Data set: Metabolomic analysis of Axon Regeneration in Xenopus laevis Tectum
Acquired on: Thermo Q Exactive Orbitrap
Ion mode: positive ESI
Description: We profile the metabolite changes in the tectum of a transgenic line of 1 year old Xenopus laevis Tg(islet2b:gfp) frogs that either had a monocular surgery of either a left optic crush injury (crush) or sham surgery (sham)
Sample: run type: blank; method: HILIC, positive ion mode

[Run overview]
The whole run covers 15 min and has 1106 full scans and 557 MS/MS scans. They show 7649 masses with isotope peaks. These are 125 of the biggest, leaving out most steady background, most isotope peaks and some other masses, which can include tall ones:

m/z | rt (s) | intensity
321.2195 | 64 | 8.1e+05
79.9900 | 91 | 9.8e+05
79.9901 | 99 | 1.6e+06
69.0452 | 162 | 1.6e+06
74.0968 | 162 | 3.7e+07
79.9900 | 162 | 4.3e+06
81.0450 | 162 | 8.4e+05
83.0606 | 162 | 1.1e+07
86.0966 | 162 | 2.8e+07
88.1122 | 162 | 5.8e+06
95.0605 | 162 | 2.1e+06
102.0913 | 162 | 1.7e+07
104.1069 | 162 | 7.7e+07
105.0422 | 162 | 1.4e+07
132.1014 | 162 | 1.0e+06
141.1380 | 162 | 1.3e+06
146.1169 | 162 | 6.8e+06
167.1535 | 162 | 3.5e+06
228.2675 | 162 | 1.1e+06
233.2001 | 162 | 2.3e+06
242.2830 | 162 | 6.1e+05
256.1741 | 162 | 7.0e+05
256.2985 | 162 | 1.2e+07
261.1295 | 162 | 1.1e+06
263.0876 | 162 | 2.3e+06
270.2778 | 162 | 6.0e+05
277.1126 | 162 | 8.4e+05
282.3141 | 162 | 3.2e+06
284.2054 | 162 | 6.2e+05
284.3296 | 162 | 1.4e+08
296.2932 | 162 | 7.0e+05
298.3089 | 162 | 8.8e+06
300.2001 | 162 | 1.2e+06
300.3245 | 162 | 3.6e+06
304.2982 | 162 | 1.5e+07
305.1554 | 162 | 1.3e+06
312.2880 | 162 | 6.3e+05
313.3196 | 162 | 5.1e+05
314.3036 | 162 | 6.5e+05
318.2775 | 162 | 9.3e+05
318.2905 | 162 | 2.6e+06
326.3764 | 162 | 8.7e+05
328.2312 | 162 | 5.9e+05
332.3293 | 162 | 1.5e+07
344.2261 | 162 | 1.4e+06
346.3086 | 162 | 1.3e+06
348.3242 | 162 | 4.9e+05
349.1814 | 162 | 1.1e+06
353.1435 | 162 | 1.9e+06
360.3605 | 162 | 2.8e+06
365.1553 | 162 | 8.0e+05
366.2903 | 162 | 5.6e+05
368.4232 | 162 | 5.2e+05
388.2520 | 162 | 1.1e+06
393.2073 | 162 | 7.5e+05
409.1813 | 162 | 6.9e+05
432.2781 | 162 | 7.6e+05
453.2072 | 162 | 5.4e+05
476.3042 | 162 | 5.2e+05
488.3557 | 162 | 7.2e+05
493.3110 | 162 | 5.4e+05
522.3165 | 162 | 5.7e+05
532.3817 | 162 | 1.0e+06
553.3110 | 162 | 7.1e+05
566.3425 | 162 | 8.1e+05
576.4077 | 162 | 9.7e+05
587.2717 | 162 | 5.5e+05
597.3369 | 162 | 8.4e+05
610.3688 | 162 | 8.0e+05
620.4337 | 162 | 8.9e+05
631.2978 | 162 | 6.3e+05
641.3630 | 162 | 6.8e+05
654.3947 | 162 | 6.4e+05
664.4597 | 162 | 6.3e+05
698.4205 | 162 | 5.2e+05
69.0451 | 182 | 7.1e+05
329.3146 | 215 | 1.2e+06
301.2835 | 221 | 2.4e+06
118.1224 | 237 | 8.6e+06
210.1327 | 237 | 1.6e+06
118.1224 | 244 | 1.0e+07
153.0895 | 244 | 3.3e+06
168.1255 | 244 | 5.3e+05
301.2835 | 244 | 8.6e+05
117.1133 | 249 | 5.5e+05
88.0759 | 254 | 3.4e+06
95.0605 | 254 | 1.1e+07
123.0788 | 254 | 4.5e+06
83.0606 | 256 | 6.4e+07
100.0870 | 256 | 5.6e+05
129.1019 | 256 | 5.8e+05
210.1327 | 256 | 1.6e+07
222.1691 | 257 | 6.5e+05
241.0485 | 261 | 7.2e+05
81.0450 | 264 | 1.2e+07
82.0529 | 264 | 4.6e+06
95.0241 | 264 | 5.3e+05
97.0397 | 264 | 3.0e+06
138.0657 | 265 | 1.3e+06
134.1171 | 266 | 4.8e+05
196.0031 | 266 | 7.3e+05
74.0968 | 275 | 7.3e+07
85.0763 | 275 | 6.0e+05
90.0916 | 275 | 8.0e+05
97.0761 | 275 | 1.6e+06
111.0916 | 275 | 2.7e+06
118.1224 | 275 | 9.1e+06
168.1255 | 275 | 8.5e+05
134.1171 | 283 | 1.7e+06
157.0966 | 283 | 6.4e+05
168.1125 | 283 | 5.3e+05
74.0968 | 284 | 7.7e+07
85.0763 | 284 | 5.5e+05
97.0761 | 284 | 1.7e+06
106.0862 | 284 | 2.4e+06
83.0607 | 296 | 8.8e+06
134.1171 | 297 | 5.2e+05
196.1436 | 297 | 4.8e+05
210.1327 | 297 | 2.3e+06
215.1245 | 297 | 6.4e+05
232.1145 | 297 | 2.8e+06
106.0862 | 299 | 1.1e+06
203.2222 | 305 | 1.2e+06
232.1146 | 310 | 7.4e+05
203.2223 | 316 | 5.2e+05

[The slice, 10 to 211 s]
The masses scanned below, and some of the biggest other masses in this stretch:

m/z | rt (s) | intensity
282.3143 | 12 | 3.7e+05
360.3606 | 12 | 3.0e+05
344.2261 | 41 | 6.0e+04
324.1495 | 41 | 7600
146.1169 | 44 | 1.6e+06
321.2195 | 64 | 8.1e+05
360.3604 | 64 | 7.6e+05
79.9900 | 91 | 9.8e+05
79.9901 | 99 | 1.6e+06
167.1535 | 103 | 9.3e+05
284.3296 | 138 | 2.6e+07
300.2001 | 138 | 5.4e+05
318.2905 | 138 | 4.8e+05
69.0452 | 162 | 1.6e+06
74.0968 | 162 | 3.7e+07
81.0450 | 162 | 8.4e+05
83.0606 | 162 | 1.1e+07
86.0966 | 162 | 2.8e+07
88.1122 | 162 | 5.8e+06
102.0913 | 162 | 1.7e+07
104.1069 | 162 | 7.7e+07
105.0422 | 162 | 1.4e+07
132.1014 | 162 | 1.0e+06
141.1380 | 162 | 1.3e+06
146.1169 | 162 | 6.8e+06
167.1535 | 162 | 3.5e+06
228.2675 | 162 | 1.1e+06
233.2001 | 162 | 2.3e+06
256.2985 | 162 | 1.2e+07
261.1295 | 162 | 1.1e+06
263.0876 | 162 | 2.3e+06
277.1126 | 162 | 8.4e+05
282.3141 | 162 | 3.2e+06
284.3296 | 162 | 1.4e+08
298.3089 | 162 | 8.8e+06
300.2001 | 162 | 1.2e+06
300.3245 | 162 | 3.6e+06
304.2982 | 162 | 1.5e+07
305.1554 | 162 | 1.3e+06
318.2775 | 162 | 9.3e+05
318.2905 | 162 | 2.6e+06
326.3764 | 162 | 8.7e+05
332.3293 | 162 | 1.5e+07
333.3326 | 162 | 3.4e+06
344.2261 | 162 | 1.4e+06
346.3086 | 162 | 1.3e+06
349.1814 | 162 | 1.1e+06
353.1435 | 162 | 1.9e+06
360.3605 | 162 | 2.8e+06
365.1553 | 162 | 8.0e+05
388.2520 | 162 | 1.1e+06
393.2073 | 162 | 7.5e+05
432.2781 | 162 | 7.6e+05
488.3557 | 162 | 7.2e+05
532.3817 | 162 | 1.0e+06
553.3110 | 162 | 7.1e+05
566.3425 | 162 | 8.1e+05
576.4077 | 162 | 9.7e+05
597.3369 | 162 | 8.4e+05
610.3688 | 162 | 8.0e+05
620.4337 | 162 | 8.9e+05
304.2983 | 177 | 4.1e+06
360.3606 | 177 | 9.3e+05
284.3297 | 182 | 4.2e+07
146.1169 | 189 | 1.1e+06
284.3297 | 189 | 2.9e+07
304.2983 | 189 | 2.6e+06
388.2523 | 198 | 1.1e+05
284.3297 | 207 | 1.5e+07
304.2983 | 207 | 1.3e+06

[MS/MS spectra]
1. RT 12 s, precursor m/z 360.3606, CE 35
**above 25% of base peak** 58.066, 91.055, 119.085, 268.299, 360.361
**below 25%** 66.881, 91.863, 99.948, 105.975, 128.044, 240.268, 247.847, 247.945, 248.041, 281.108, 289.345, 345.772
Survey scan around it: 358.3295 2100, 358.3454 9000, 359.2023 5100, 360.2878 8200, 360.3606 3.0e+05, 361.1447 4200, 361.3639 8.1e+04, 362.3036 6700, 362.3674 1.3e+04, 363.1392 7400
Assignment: Ion C25H46N+, likely [M]+ of C25H46N; structure open. Confidence 0.94. Class: Benzene and substituted derivatives.
Possible structures for C25H46N [M]+ (probability): (4-ethylphenyl)methyl-dimethyl-tetradecylazanium, CCCCCCCCCCCCCC[N+](C)(C)Cc1ccc(CC)cc1 (0.49); Cetalkonium, CCCCCCCCCCCCCCCC[N+](C)(C)Cc1ccccc1 (0.13); not listed (0.38)
Peak assignments: 58.066: C3H8N+; 91.055: C7H7+; 119.085: C9H11+; 240.268: C16H34N+; 268.299: C18H38N+; 360.361: C25H46N+ precursor

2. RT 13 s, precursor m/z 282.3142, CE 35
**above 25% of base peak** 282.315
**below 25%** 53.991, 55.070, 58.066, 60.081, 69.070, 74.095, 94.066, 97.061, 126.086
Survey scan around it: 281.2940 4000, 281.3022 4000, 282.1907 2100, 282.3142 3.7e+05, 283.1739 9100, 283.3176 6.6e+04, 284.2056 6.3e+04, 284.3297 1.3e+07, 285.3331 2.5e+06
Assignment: Ion formula probably C19H40N+.

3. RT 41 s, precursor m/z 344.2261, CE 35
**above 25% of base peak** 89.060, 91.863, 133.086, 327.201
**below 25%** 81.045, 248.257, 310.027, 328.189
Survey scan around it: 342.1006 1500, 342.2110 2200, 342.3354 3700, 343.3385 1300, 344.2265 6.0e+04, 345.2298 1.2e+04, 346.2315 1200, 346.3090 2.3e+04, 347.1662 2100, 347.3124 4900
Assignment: Tentatively heptaethylene glycol, OCCOCCOCCOCCOCCOCCOCCO (C14H30O8, [M+NH4]+). Confidence 0.64.
Possible structures for C14H30O8 [M+NH4]+ (probability): heptaethylene glycol, OCCOCCOCCOCCOCCOCCOCCO (0.64); not listed (0.36)
Peak assignments: 89.060: C4H9O2+; 133.086: C6H13O3+; 327.201: C14H31O8+

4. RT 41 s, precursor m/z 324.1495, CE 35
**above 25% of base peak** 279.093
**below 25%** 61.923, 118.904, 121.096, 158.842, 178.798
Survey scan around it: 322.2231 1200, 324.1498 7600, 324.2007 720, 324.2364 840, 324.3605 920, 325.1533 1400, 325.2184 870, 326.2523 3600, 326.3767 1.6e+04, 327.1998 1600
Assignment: Ion formula probably C19H19FN3O+. Confidence 0.58.
Peak assignments: 279.093: C17H12FN2O+

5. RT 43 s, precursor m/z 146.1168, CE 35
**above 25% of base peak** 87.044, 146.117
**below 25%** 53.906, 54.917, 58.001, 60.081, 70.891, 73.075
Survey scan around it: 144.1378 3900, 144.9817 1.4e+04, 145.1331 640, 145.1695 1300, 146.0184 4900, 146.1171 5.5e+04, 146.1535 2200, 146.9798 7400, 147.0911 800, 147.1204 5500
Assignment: Composition C7H16NO2+; not identified further. Confidence 0.97.
Peak assignments: 60.081: C3H10N+; 87.044: C4H7O2+; 146.117: C7H16NO2+ precursor

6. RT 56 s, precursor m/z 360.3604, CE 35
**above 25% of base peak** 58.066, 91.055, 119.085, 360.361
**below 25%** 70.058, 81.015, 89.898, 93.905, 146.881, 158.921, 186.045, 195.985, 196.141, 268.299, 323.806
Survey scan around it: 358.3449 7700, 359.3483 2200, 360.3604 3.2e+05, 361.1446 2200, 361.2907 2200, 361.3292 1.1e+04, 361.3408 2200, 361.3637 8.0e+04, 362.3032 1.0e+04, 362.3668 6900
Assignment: Ion C25H46N+, likely [M]+ of C25H46N; structure open. Confidence 0.94. Class: Benzene and substituted derivatives.
Possible structures for C25H46N [M]+ (probability): (4-ethylphenyl)methyl-dimethyl-tetradecylazanium, CCCCCCCCCCCCCC[N+](C)(C)Cc1ccc(CC)cc1 (0.49); Cetalkonium, CCCCCCCCCCCCCCCC[N+](C)(C)Cc1ccccc1 (0.13); not listed (0.38)
Peak assignments: 58.066: C3H8N+; 91.055: C7H7+; 119.085: C9H11+; 268.299: C18H38N+; 360.361: C25H46N+ precursor

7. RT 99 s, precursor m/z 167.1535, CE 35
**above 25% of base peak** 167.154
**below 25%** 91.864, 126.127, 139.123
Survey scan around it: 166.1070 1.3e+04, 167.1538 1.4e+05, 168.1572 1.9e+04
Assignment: Composition C10H19N2+; not identified further. Confidence 0.99.
Peak assignments: 126.127: C8H16N+; 139.123: C8H15N2+; 167.154: C10H19N2+ precursor

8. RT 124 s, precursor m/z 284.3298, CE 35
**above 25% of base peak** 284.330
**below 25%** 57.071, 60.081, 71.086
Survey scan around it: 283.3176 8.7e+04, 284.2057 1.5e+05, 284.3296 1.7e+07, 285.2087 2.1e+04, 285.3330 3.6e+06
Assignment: Ion C19H42N+, likely [M]+ of C19H42N; structure open. Confidence 1.00. Class: Organonitrogen compounds.
Possible structures for C19H42N [M]+ (probability): cetrimonium, CCCCCCCCCCCCCCCC[N+](C)(C)C (0.14); not listed (0.86)
Peak assignments: 57.071: C4H9+; 60.081: C3H10N+; 71.086: C5H11+; 284.330: C19H42N+ precursor

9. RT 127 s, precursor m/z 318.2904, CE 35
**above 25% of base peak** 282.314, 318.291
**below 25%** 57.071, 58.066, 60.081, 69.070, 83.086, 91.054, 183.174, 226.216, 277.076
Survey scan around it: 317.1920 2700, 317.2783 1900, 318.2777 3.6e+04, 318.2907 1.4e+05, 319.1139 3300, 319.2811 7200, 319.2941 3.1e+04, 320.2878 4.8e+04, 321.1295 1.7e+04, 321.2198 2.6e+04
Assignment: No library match. Ranked ion formulas (unconfirmed): C19H41ClN+, score 0.11. Losses from the precursor: HCl to 282.314.

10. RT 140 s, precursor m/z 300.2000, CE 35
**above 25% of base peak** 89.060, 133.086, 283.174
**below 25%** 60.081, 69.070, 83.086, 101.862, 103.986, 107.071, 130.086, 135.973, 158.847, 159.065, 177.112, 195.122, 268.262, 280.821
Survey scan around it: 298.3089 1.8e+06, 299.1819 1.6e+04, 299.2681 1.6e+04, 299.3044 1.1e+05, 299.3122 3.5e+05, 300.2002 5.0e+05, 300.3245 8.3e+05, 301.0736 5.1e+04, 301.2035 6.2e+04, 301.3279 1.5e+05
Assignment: Composition C12H30NO7+; not identified further. Confidence 1.00. Class: Organooxygen compounds.
Peak assignments: 69.070: C5H9+; 83.086: C6H11+; 89.060: C4H9O2+; 133.086: C6H13O3+; 195.122: C8H19O5+; 283.174: C12H27O7+

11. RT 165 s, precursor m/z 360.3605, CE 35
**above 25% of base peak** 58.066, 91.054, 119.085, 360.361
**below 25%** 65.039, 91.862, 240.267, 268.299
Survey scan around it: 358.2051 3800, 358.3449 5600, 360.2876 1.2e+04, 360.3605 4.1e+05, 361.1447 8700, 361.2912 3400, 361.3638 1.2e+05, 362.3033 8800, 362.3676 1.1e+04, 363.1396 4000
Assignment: Ion C25H46N+, likely [M]+ of C25H46N; structure open. Confidence 0.97. Class: Benzene and substituted derivatives.
Possible structures for C25H46N [M]+ (probability): (4-ethylphenyl)methyl-dimethyl-tetradecylazanium, CCCCCCCCCCCCCC[N+](C)(C)Cc1ccc(CC)cc1 (0.49); Cetalkonium, CCCCCCCCCCCCCCCC[N+](C)(C)Cc1ccccc1 (0.13); not listed (0.38)
Peak assignments: 58.066: C3H8N+; 91.054: C7H7+; 119.085: C9H11+; 268.299: C18H38N+; 360.361: C25H46N+ precursor

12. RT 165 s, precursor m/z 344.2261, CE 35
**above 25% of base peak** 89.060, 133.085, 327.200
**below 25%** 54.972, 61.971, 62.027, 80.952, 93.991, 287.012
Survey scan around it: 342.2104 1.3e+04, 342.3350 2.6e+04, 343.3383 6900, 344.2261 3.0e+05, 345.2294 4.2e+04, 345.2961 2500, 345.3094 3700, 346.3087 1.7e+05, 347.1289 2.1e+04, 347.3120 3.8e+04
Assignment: C14H30O8, seen as [M+NH4]+; assigned to heptaethylene glycol, OCCOCCOCCOCCOCCOCCOCCO. Confidence 0.93. Class: Organooxygen compounds.
Possible structures for C14H30O8 [M+NH4]+ (probability): heptaethylene glycol, OCCOCCOCCOCCOCCOCCOCCO (0.93); not listed (0.07)
Peak assignments: 89.060: C4H9O2+ (piece *CCOCCO); 133.085: C6H13O3+ (piece *CCOCCOCCO); 327.200: C14H31O8+

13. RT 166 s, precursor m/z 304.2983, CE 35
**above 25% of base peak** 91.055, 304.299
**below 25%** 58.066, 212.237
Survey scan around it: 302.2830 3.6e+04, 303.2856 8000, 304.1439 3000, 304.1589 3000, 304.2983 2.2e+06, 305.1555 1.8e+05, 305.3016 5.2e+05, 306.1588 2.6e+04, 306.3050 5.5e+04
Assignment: Benzododecinium, CCCCCCCCCCCC[N+](C)(C)Cc1ccccc1 or a close isomer (C21H38N, [M]+). Confidence 0.97. Class: Benzene and substituted derivatives.
Peak assignments: 58.066: C3H8N+; 91.055: C7H7+; 212.237: C14H30N+; 304.299: C21H38N+ precursor

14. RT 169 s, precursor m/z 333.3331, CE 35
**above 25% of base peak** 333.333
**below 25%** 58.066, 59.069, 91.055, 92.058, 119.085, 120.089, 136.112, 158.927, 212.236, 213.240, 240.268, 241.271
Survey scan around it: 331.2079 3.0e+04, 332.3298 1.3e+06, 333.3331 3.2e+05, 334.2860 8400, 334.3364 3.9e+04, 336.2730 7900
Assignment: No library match. No confident formula.

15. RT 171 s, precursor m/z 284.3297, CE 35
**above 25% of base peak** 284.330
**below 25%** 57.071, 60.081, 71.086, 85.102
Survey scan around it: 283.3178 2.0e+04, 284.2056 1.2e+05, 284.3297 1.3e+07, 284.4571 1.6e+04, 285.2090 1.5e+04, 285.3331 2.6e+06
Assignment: Ion C19H42N+, likely [M]+ of C19H42N; structure open. Confidence 1.00. Class: Organonitrogen compounds.
Possible structures for C19H42N [M]+ (probability): cetrimonium, CCCCCCCCCCCCCCCC[N+](C)(C)C (0.14); not listed (0.86)
Peak assignments: 57.071: C4H9+; 60.081: C3H10N+; 71.086: C5H11+; 85.102: C6H13+; 284.330: C19H42N+ precursor

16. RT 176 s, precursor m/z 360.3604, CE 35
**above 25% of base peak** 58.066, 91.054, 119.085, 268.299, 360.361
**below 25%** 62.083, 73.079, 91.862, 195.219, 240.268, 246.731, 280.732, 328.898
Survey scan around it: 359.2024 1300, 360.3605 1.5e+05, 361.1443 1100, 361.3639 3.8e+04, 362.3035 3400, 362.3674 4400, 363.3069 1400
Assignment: Ion C25H46N+, likely [M]+ of C25H46N; structure open. Confidence 0.95. Class: Benzene and substituted derivatives.
Possible structures for C25H46N [M]+ (probability): (4-ethylphenyl)methyl-dimethyl-tetradecylazanium, CCCCCCCCCCCCCC[N+](C)(C)Cc1ccc(CC)cc1 (0.49); Cetalkonium, CCCCCCCCCCCCCCCC[N+](C)(C)Cc1ccccc1 (0.13); not listed (0.38)
Peak assignments: 58.066: C3H8N+; 91.054: C7H7+; 119.085: C9H11+; 240.268: C16H34N+; 268.299: C18H38N+; 360.361: C25H46N+ precursor

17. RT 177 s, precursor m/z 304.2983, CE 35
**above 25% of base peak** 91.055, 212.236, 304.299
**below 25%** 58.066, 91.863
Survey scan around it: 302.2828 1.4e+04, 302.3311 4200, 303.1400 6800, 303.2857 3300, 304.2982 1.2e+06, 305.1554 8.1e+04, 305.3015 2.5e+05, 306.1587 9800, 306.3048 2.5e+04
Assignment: Benzododecinium, CCCCCCCCCCCC[N+](C)(C)Cc1ccccc1 or a close isomer (C21H38N, [M]+). Confidence 0.96. Class: Benzene and substituted derivatives.
Peak assignments: 58.066: C3H8N+; 91.055: C7H7+; 212.236: C14H30N+; 304.299: C21H38N+ precursor

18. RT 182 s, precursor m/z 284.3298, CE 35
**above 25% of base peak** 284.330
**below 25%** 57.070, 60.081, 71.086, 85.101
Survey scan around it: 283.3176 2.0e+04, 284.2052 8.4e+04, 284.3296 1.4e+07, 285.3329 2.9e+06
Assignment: Ion C19H42N+, likely [M]+ of C19H42N; structure open. Confidence 1.00. Class: Organonitrogen compounds.
Possible structures for C19H42N [M]+ (probability): cetrimonium, CCCCCCCCCCCCCCCC[N+](C)(C)C (0.14); not listed (0.86)
Peak assignments: 57.070: C4H9+; 60.081: C3H10N+; 71.086: C5H11+; 85.101: C6H13+; 284.330: C19H42N+ precursor

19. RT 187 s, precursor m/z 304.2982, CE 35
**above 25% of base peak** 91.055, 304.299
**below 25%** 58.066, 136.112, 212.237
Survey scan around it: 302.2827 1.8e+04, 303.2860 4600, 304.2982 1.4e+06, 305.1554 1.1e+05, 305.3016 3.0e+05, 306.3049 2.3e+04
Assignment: Benzododecinium, CCCCCCCCCCCC[N+](C)(C)Cc1ccccc1 or a close isomer (C21H38N, [M]+). Confidence 0.96. Class: Benzene and substituted derivatives.
Peak assignments: 58.066: C3H8N+; 91.055: C7H7+; 212.237: C14H30N+; 304.299: C21H38N+ precursor

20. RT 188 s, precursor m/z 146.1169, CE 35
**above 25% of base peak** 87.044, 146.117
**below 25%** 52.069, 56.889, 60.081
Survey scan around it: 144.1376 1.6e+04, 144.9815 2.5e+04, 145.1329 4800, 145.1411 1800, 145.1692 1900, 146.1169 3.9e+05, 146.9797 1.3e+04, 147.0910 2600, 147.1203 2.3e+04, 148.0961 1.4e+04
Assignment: Composition C7H16NO2+; not identified further. Confidence 1.00.
Peak assignments: 60.081: C3H10N+; 87.044: C4H7O2+; 146.117: C7H16NO2+ precursor

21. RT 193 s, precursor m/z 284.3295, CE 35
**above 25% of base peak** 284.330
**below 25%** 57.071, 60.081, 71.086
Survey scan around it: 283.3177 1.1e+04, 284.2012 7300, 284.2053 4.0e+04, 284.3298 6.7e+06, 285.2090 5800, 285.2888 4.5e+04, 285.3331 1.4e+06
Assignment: Ion C19H42N+, likely [M]+ of C19H42N; structure open. Confidence 1.00. Class: Organonitrogen compounds.
Possible structures for C19H42N [M]+ (probability): cetrimonium, CCCCCCCCCCCCCCCC[N+](C)(C)C (0.14); not listed (0.86)
Peak assignments: 57.071: C4H9+; 60.081: C3H10N+; 71.086: C5H11+; 284.330: C19H42N+ precursor

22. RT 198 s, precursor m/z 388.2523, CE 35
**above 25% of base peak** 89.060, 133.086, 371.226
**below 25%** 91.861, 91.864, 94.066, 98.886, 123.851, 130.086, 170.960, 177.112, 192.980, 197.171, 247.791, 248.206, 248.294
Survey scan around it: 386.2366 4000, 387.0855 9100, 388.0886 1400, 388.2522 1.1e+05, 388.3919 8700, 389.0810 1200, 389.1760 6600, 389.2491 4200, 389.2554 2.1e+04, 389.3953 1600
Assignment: [M+NH4]+ of C16H34O9; probably Octaethylene glycol, OCCOCCOCCOCCOCCOCCOCCOCCO or a near isomer. Confidence 0.89. Class: Organooxygen compounds.
Possible structures for C16H34O9 [M+NH4]+ (probability): Octaethylene glycol, OCCOCCOCCOCCOCCOCCOCCOCCO (0.44); not listed (0.56)
Peak assignments: 89.060: C4H9O2+; 133.086: C6H13O3+; 177.112: C8H17O4+; 371.226: C16H35O9+

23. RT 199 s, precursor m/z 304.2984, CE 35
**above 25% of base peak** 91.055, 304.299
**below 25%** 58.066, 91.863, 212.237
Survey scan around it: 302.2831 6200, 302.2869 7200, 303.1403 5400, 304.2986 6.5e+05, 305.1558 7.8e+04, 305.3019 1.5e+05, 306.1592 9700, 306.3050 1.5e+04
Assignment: Benzododecinium, CCCCCCCCCCCC[N+](C)(C)Cc1ccccc1 or a close isomer (C21H38N, [M]+). Confidence 0.97. Class: Benzene and substituted derivatives.
Peak assignments: 58.066: C3H8N+; 91.055: C7H7+; 212.237: C14H30N+; 304.299: C21H38N+ precursor

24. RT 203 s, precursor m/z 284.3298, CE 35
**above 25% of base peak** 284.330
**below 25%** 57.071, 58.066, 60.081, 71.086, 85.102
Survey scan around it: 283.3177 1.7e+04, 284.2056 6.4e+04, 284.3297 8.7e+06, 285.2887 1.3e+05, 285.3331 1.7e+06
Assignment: Ion C19H42N+, likely [M]+ of C19H42N; structure open. Confidence 1.00. Class: Organonitrogen compounds.
Possible structures for C19H42N [M]+ (probability): cetrimonium, CCCCCCCCCCCCCCCC[N+](C)(C)C (0.14); not listed (0.86)
Peak assignments: 57.071: C4H9+; 58.066: C3H8N+; 60.081: C3H10N+; 71.086: C5H11+; 85.102: C6H13+; 284.330: C19H42N+ precursor

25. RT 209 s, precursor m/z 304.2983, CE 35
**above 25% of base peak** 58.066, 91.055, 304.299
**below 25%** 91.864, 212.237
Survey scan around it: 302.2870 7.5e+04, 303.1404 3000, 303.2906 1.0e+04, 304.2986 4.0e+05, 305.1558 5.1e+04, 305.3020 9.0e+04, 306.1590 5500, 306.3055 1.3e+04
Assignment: Benzododecinium, CCCCCCCCCCCC[N+](C)(C)Cc1ccccc1 or a close isomer (C21H38N, [M]+). Confidence 0.96. Class: Benzene and substituted derivatives.
Peak assignments: 58.066: C3H8N+; 91.055: C7H7+; 212.237: C14H30N+; 304.299: C21H38N+ precursor

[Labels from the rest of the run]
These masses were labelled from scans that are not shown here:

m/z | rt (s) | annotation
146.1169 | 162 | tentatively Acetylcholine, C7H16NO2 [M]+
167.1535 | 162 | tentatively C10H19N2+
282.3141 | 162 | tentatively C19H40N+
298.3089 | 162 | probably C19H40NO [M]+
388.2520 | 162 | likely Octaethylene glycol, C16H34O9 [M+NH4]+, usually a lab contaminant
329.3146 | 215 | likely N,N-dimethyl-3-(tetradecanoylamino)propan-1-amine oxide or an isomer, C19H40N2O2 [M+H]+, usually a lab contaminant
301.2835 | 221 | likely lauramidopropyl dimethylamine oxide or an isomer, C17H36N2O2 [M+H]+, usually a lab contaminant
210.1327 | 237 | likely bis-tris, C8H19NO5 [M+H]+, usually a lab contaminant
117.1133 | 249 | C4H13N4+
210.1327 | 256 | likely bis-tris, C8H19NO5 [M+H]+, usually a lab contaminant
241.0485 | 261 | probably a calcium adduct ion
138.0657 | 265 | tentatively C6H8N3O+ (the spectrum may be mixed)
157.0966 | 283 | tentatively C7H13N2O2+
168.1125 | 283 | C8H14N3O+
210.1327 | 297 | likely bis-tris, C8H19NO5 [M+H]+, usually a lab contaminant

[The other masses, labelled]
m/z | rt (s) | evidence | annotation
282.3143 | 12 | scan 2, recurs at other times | tentatively C19H40N+ (perhaps background, or a peak's tail)
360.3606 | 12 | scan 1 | probably C25H46N [M]+
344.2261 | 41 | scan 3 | tentatively heptaethylene glycol, C14H30O8 [M+NH4]+, usually a lab contaminant
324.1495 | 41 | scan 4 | tentatively C19H19FN3O+
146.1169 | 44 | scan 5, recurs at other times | C7H16NO2+ (perhaps background, or a peak's tail)
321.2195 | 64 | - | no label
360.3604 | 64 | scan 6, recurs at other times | probably C25H46N [M]+ (perhaps background, or a peak's tail)
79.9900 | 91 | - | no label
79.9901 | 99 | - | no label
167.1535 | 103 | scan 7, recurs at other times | C10H19N2+ (perhaps background, or a peak's tail)
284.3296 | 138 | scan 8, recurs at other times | probably C19H42N [M]+ (perhaps background, or a peak's tail)
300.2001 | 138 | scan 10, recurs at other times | C12H30NO7+ (perhaps background, or a peak's tail)
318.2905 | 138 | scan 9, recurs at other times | no label (perhaps background, or a peak's tail)
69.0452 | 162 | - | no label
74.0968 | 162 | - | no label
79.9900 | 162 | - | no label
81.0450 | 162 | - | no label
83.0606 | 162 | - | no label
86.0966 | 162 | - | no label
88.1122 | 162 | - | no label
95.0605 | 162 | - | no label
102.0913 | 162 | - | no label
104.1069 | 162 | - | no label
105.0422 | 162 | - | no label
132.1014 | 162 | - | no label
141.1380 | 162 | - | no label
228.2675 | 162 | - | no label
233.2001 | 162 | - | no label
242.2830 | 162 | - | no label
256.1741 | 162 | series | probably a PEG-type polymer or detergent, in a series 44.026 Da apart in neutral mass
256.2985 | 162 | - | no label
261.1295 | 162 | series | probably a PEG-type polymer or detergent, in a series 44.026 Da apart in neutral mass
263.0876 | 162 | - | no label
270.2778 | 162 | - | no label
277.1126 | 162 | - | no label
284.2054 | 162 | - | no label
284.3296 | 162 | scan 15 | probably C19H42N [M]+
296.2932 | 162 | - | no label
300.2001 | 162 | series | probably a PEG-type polymer or detergent, in a series 44.026 Da apart in neutral mass
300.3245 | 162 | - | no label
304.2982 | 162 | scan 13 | Benzododecinium or an isomer, C21H38N [M]+, usually a lab contaminant
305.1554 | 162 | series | probably a PEG-type polymer or detergent, in a series 44.026 Da apart in neutral mass
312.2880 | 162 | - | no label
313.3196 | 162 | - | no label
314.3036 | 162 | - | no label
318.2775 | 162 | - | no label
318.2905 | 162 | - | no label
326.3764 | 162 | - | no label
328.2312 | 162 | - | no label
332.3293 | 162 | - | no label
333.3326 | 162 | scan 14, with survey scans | probably an isotope peak of 332.3293
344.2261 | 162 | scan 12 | heptaethylene glycol, C14H30O8 [M+NH4]+, usually a lab contaminant
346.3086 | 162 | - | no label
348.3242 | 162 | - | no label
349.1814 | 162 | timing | probably [M+Na]+ of the molecule that gives 344.2261 (heptaethylene glycol), usually a lab contaminant
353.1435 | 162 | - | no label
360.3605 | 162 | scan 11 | probably C25H46N [M]+
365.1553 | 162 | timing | probably [M+K]+ of the molecule that gives 344.2261 (heptaethylene glycol), usually a lab contaminant
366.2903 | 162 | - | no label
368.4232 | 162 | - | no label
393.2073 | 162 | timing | probably [M+Na]+ of the molecule that gives 388.2520 (likely Octaethylene glycol), usually a lab contaminant
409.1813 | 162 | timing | probably [M+K]+ of the molecule that gives 388.2520 (likely Octaethylene glycol), usually a lab contaminant
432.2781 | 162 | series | probably a PEG-type polymer or detergent, in a series 44.026 Da apart in neutral mass
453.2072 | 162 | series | probably a PEG-type polymer or detergent, in a series 44.026 Da apart in neutral mass
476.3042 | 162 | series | probably a PEG-type polymer or detergent, in a series 44.026 Da apart in neutral mass
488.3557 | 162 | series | probably a PEG-type polymer or detergent, in a series 44.026 Da apart in neutral mass
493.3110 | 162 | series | probably a PEG-type polymer or detergent, in a series 44.026 Da apart in neutral mass
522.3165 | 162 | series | probably a PEG-type polymer or detergent, in a series 44.026 Da apart in neutral mass
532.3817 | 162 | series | probably a PEG-type polymer or detergent, in a series 44.026 Da apart in neutral mass
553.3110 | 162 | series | probably a PEG-type polymer or detergent, in a series 44.026 Da apart in neutral mass
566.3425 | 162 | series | probably a PEG-type polymer or detergent, in a series 44.026 Da apart in neutral mass
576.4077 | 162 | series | probably a PEG-type polymer or detergent, in a series 44.026 Da apart in neutral mass
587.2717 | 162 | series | probably a PEG-type polymer or detergent, in a series 44.026 Da apart in neutral mass
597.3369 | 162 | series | probably a PEG-type polymer or detergent, in a series 44.026 Da apart in neutral mass
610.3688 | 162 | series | probably a PEG-type polymer or detergent, in a series 44.026 Da apart in neutral mass
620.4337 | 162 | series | probably a PEG-type polymer or detergent, in a series 44.026 Da apart in neutral mass
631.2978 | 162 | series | probably a PEG-type polymer or detergent, in a series 44.026 Da apart in neutral mass
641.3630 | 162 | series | probably a PEG-type polymer or detergent, in a series 44.026 Da apart in neutral mass
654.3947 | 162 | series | probably a PEG-type polymer or detergent, in a series 44.026 Da apart in neutral mass
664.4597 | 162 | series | probably a PEG-type polymer or detergent, in a series 44.026 Da apart in neutral mass
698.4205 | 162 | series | probably a PEG-type polymer or detergent, in a series 44.026 Da apart in neutral mass
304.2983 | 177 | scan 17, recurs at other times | Benzododecinium or an isomer, C21H38N [M]+, usually a lab contaminant (perhaps background, or a peak's tail)
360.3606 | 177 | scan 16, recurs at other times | probably C25H46N [M]+ (perhaps background, or a peak's tail)
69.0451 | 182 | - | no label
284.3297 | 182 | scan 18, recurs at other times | probably C19H42N [M]+ (perhaps background, or a peak's tail)
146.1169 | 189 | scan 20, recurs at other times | C7H16NO2+ (perhaps background, or a peak's tail)
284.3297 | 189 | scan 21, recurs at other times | probably C19H42N [M]+ (perhaps background, or a peak's tail)
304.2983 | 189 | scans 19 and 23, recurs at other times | Benzododecinium or an isomer, C21H38N [M]+, usually a lab contaminant (perhaps background, or a peak's tail)
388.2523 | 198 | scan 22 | likely Octaethylene glycol or an isomer, C16H34O9 [M+NH4]+, usually a lab contaminant
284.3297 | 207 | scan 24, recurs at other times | probably C19H42N [M]+ (perhaps background, or a peak's tail)
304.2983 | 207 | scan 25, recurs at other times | Benzododecinium or an isomer, C21H38N [M]+, usually a lab contaminant (perhaps background, or a peak's tail)
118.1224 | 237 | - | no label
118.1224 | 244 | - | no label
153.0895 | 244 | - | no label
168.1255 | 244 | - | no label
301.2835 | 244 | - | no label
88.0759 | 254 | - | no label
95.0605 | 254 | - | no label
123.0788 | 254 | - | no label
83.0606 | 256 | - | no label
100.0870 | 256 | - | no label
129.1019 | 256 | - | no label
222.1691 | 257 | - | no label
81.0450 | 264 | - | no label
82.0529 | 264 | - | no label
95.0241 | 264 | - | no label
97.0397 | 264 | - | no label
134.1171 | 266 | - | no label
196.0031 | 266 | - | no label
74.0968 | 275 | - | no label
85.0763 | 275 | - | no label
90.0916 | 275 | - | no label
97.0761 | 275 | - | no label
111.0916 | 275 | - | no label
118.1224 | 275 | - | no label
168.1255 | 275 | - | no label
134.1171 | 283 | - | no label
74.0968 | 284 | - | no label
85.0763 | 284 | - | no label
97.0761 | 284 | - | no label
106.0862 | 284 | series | probably a PEG-type polymer or detergent, in a series 44.026 Da apart in neutral mass
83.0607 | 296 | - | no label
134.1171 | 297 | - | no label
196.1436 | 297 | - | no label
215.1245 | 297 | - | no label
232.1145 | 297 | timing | probably [M+Na]+ of the molecule that gives 210.1327 (likely bis-tris), usually a lab contaminant
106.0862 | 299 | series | probably a PEG-type polymer or detergent, in a series 44.026 Da apart in neutral mass
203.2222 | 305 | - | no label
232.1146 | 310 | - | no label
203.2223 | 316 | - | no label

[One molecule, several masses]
- At 162 s, 3 masses probably come from one molecule, heptaethylene glycol (C14H30O8), usually a lab contaminant: 344.2261 [M+NH4]+, 349.1814 [M+Na]+ and 365.1553 [M+K]+.
- At 162 s, 3 masses probably come from one molecule, likely Octaethylene glycol (C16H34O9), usually a lab contaminant: 388.2520 [M+NH4]+, 393.2073 [M+Na]+ and 409.1813 [M+K]+.
- At 297 s, 2 masses probably come from one molecule, likely bis-tris (C8H19NO5), usually a lab contaminant: 210.1327 [M+H]+ and 232.1145 [M+Na]+.